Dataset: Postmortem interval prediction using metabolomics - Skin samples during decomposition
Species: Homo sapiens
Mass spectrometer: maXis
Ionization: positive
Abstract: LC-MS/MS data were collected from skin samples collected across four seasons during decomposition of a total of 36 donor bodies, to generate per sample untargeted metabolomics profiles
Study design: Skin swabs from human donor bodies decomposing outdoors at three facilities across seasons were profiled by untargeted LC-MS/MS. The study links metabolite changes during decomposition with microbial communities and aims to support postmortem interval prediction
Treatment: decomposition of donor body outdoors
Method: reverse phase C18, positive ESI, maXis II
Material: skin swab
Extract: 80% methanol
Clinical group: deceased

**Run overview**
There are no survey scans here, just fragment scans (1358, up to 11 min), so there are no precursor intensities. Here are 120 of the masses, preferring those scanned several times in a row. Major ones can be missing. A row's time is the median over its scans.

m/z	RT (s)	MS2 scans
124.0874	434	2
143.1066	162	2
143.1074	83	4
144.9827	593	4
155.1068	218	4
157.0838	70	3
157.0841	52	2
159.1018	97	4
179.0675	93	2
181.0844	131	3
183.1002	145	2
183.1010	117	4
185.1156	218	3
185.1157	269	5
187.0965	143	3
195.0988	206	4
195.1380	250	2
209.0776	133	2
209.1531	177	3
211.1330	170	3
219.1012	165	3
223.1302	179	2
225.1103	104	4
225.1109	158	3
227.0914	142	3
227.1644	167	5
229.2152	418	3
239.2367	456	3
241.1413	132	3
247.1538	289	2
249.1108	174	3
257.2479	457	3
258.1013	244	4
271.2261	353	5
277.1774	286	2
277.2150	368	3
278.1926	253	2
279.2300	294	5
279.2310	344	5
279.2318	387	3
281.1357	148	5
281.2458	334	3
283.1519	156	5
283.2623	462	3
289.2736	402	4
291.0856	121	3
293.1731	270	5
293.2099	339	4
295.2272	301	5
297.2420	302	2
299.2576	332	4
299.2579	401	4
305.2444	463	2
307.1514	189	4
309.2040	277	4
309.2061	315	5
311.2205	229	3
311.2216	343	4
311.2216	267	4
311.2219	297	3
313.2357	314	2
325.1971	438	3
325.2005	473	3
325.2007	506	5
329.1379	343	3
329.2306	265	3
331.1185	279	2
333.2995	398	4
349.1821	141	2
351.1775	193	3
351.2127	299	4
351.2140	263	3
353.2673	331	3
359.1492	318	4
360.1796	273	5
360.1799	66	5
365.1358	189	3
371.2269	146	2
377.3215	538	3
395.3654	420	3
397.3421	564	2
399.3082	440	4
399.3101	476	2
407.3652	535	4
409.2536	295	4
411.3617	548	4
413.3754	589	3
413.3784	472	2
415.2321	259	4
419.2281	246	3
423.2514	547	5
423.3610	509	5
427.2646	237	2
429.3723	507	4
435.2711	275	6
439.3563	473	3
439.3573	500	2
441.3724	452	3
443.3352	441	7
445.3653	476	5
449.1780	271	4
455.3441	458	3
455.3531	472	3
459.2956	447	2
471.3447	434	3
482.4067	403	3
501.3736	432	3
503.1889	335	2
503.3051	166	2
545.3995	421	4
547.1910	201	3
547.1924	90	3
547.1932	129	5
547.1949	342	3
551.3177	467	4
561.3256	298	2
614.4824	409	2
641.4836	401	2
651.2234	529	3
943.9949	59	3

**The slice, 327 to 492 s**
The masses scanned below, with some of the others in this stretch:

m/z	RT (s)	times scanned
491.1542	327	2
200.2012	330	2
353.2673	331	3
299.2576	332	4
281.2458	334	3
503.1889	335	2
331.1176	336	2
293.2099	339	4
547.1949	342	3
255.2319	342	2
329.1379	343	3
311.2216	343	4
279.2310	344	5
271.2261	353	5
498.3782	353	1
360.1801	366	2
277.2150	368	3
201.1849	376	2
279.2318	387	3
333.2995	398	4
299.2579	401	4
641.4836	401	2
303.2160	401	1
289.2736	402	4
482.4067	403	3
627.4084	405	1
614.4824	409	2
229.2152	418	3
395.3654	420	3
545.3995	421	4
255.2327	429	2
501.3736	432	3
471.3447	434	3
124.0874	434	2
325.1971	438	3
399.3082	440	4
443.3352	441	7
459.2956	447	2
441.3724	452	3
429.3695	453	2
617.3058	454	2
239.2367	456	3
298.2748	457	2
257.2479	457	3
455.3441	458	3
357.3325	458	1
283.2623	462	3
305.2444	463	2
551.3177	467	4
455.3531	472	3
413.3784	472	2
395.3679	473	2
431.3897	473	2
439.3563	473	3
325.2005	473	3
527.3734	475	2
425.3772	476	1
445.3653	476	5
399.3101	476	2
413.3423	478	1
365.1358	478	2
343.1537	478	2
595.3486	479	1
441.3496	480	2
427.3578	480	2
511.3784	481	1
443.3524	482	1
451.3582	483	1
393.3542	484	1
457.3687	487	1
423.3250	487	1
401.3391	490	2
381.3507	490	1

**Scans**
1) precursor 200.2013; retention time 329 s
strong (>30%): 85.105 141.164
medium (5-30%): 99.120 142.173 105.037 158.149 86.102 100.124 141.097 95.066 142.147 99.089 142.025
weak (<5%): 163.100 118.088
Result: The ion is C12H26NO+. This scan alone may not settle the call. Much of the strong signal is not assigned to this ion.

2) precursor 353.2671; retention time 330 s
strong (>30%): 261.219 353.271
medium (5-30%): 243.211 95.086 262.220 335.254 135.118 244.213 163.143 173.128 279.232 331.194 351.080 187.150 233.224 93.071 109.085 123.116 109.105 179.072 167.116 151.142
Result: Likely formula C21H36O4 ([M+H]+, ion C21H37O4+). Estimated probability 0.81. Likely class: Fatty Acyls.
Peak formulas, by exact mass:
  93.071 C7H9+
  95.086 C7H11+
  123.116 C9H15+
  135.118 C10H15+
  179.072 C10H11O3+
  187.150 C14H19+
  233.224 C17H29+
  243.211 C18H27+
  261.219 C18H29O+ (C3H8O3 lost)
  279.232 C18H31O2+ (C3H6O2 lost)
  353.271 precursor

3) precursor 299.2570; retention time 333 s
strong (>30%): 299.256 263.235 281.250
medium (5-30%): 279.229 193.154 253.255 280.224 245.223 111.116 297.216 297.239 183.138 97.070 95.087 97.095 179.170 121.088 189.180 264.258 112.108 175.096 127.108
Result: Tentative composition C18H35O3+.

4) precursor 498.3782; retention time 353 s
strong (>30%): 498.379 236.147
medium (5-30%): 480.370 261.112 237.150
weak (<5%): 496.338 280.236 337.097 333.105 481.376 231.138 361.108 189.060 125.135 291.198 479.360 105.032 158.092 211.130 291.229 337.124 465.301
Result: Tentative composition C28H52NO6+. Estimated probability 0.58.
Peak formulas, by exact mass:
  105.032 C7H5O+
  231.138 C15H19O2+
  236.147 C10H22NO5+
  261.112 C15H17O4+
  480.370 C28H50NO5+ (H2O lost)
  498.379 precursor

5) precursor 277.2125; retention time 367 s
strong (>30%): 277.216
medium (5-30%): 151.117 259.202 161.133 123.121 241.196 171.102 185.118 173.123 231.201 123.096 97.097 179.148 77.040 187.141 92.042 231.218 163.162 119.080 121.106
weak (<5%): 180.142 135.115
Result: Tentative composition C18H29O2+. This scan alone may not settle the call.

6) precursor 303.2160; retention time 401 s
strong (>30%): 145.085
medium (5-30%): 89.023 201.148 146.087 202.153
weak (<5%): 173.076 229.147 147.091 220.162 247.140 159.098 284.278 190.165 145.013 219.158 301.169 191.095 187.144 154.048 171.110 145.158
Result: Tentatively dibutyl 2-butoxybutanedioate, CCCCOC(=O)CC(OCCCC)C(=O)OCCCC (C16H30O5, [M+H]+). This scan alone may not settle the call. Estimated probability 0.64.
Peak formulas, by exact mass:
  89.023 C3H5O3+
  145.085 C7H13O3+
  201.148 C11H21O3+
Ranked candidates for C16H30O5 [M+H]+:
  dibutyl 2-butoxybutanedioate, CCCCOC(=O)CC(OCCCC)C(=O)OCCCC, p=64%
  none of these, p=36%

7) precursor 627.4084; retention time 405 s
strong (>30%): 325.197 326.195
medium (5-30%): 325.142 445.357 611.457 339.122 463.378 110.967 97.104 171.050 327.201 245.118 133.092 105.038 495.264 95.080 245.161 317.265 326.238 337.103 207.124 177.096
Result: Comes out with scan 6, and the two masses fit one molecule, C16H30O5, as [M+H]+ there and [2M+Na]+ here. Tentatively dibutyl 2-butoxybutanedioate, CCCCOC(=O)CC(OCCCC)C(=O)OCCCC (C16H30O5, [2M+Na]+). This ion alone may not settle the call. Estimated probability 0.66.
Peak formulas, by exact mass:
  171.050 C4H11O7+
  207.124 C9H19O5+
  245.118 C15H17O3+
  317.265 C18H37O4+
  445.357 C25H49O6+

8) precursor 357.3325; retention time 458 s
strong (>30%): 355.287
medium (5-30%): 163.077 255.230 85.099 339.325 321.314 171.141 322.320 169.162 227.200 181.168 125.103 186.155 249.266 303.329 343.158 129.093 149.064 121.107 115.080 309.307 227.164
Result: Tentative composition C22H45O3+. This scan alone may not settle the call. Much of the strong signal is not assigned to this ion.

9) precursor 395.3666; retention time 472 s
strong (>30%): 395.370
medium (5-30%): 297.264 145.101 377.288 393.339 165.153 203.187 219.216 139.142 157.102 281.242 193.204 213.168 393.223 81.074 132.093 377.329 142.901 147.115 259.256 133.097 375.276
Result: Tentative composition C29H47+. This scan alone may not settle the call.

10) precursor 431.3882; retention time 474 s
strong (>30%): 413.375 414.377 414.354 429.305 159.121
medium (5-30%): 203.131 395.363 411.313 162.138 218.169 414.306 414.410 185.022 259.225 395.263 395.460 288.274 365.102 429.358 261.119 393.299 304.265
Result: Tentative composition C29H51O2+. Much of the strong signal is not assigned to this ion.

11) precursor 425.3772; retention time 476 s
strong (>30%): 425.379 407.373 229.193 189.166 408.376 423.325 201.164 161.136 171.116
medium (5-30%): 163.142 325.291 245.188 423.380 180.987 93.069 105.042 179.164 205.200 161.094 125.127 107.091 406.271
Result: Tentative composition C30H49O+. Much of the strong signal is not assigned to this ion.

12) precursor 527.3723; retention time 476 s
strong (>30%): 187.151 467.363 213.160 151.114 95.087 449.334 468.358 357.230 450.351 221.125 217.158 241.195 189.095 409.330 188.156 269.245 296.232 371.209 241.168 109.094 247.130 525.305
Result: The ion is C33H51O5+. This scan alone may not settle the call. Much of the strong signal is not assigned to this ion.

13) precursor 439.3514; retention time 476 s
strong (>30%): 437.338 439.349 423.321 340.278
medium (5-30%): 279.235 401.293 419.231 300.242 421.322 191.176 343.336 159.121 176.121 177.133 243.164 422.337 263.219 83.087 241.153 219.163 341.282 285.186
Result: Small ions: 83.087 C6H11+. Candidate ion formulas, none certain: C25H47N2O4+, score 0.25.

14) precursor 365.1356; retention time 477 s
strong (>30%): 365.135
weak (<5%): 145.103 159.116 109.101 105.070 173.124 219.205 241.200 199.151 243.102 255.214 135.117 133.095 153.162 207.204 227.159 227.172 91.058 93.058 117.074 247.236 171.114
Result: The ion is C20H22NaO5+. This ion alone may not settle the call.

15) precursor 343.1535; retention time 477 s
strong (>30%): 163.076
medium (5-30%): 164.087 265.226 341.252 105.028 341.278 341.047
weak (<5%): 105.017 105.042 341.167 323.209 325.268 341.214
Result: Tentatively Di(propylene glycol) dibenzoate, CC(COCC(C)OC(=O)c1ccccc1)OC(=O)c1ccccc1 (C20H22O5, [M+H]+). This scan alone may not settle the call. Estimated probability 0.63.
Peak formulas, by exact mass:
  105.017 C3H5O4+
  163.076 C10H11O2+
Ranked candidates for C20H22O5 [M+H]+:
  Di(propylene glycol) dibenzoate, CC(COCC(C)OC(=O)c1ccccc1)OC(=O)c1ccccc1, p=63%
  3-(3-benzoyloxypropoxy)propyl benzoate, O=C(OCCCOCCCOC(=O)c1ccccc1)c1ccccc1, p=11%
  2-(2-benzoyloxypropoxy)propyl benzoate, CC(COC(=O)c1ccccc1)OCC(C)OC(=O)c1ccccc1, p=8%
  none of these, p=18%

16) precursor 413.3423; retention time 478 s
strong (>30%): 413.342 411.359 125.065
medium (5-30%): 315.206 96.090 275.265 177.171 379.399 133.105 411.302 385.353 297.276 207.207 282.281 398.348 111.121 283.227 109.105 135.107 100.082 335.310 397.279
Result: Tentative composition C28H45O2+. This scan alone may not settle the call. Much of the strong signal is not assigned to this ion.

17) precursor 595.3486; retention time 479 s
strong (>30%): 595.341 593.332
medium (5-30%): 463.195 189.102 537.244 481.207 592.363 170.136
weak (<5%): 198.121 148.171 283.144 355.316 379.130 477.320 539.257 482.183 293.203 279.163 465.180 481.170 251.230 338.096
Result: Tentative composition C30H52NaO10+. This ion alone may not settle the call.

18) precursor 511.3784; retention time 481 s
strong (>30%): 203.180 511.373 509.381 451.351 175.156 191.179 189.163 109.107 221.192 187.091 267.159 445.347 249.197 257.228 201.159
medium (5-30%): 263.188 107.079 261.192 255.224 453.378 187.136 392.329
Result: Tentative composition C33H51O4+. This scan alone may not settle the call. Much of the strong signal is not assigned to this ion.

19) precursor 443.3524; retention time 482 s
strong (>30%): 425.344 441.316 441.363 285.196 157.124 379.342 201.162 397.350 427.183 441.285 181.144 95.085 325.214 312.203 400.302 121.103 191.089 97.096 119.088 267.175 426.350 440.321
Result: Tentative composition C29H47O3+. Much of the strong signal is not assigned to this ion.

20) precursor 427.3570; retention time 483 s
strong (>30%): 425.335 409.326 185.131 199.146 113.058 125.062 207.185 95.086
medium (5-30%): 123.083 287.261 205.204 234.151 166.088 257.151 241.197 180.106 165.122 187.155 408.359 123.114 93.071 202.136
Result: Tentative composition C29H47O2+. Much of the strong signal is not assigned to this ion.

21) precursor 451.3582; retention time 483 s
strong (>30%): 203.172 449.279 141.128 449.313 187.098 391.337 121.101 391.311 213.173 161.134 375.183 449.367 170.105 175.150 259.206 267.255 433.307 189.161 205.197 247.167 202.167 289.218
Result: Tentative composition C31H47O2+. This scan alone may not settle the call. Much of the strong signal is not assigned to this ion.

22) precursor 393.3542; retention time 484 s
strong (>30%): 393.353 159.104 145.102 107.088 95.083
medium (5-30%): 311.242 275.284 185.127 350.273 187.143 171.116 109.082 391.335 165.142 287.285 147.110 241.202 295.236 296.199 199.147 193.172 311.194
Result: Tentative composition C29H45+. This scan alone may not settle the call. Much of the strong signal is not assigned to this ion.

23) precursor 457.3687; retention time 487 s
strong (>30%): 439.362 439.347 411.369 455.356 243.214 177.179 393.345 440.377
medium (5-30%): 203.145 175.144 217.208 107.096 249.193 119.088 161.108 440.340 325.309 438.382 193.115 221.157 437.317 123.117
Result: Losses from the precursor: NH3 to 440.340, H2O to 439.362. Small ions: 123.117 C9H15+.

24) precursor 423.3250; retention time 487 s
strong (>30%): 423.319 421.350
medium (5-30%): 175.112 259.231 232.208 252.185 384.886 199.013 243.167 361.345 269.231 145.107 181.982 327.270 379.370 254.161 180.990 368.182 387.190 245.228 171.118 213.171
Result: Tentative composition C27H44NaO2+. This ion alone may not settle the call.

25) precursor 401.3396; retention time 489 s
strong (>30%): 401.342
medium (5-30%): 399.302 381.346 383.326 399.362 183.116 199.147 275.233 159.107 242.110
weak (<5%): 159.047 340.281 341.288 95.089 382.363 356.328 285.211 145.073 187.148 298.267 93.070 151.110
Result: Tentative composition C27H45O2+.

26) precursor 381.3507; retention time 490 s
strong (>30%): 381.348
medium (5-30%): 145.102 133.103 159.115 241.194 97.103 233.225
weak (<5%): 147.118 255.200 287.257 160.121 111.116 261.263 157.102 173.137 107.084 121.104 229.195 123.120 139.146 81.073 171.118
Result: Tentative composition C28H45+.

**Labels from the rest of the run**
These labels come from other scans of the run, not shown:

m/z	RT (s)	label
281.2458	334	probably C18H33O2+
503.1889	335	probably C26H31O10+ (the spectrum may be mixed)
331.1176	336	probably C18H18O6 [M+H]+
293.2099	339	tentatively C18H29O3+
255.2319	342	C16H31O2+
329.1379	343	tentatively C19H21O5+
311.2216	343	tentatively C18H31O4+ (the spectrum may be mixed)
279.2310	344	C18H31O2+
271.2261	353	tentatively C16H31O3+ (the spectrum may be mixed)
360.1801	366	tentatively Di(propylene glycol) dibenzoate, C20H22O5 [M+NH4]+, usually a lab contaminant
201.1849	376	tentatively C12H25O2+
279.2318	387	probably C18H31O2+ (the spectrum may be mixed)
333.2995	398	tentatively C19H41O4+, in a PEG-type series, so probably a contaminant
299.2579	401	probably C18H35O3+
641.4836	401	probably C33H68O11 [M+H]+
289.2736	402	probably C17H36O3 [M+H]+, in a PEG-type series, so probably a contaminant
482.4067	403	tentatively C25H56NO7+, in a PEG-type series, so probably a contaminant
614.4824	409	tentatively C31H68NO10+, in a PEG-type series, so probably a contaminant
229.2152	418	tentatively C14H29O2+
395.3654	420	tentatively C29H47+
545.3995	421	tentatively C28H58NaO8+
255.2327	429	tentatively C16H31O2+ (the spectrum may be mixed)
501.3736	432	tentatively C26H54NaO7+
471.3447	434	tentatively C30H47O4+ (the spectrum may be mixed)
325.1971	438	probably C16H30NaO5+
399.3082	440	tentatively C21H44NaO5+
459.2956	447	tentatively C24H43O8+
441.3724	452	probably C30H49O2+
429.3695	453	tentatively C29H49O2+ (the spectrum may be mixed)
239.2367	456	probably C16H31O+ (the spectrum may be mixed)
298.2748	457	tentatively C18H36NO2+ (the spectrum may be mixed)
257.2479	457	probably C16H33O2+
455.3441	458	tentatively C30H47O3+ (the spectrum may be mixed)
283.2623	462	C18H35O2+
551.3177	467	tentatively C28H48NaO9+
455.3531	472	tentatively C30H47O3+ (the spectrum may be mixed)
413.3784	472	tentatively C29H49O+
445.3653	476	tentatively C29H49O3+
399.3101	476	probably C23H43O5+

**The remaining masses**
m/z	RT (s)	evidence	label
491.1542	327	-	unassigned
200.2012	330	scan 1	probably C12H26NO+ (the spectrum may be mixed)
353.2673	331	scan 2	probably C21H36O4 [M+H]+
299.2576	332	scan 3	tentatively C18H35O3+
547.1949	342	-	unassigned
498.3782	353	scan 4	tentatively C28H52NO6+
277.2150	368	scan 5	tentatively C18H29O2+
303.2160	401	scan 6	tentatively dibutyl 2-butoxybutanedioate, C16H30O5 [M+H]+, usually a lab contaminant
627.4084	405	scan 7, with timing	probably [2M+Na]+ of the molecule that gives 303.2160 (tentatively dibutyl 2-butoxybutanedioate), usually a lab contaminant
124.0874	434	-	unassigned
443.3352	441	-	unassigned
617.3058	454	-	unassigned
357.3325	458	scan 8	tentatively C22H45O3+ (the spectrum may be mixed)
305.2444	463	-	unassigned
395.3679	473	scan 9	tentatively C29H47+
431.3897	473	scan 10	tentatively C29H51O2+ (the spectrum may be mixed)
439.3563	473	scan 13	unassigned
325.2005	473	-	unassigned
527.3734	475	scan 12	probably C33H51O5+ (the spectrum may be mixed)
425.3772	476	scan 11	tentatively C30H49O+ (the spectrum may be mixed)
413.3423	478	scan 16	tentatively C28H45O2+ (the spectrum may be mixed)
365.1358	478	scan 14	probably C20H22NaO5+
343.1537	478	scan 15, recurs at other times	tentatively Di(propylene glycol) dibenzoate, C20H22O5 [M+H]+, usually a lab contaminant (perhaps background, or a peak's tail)
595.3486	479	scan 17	tentatively C30H52NaO10+
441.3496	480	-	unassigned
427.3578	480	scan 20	tentatively C29H47O2+ (the spectrum may be mixed)
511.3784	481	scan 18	tentatively C33H51O4+ (the spectrum may be mixed)
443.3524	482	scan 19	tentatively C29H47O3+ (the spectrum may be mixed)
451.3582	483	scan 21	tentatively C31H47O2+ (the spectrum may be mixed)
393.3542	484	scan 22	tentatively C29H45+ (the spectrum may be mixed)
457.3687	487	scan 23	unassigned
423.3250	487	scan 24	tentatively C27H44NaO2+
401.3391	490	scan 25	tentatively C27H45O2+
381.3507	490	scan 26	tentatively C28H45+

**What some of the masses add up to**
- At 401 s, 2 masses probably come from one molecule, tentatively dibutyl 2-butoxybutanedioate (C16H30O5), usually a lab contaminant: 303.2160 [M+H]+ and 627.4084 [2M+Na]+.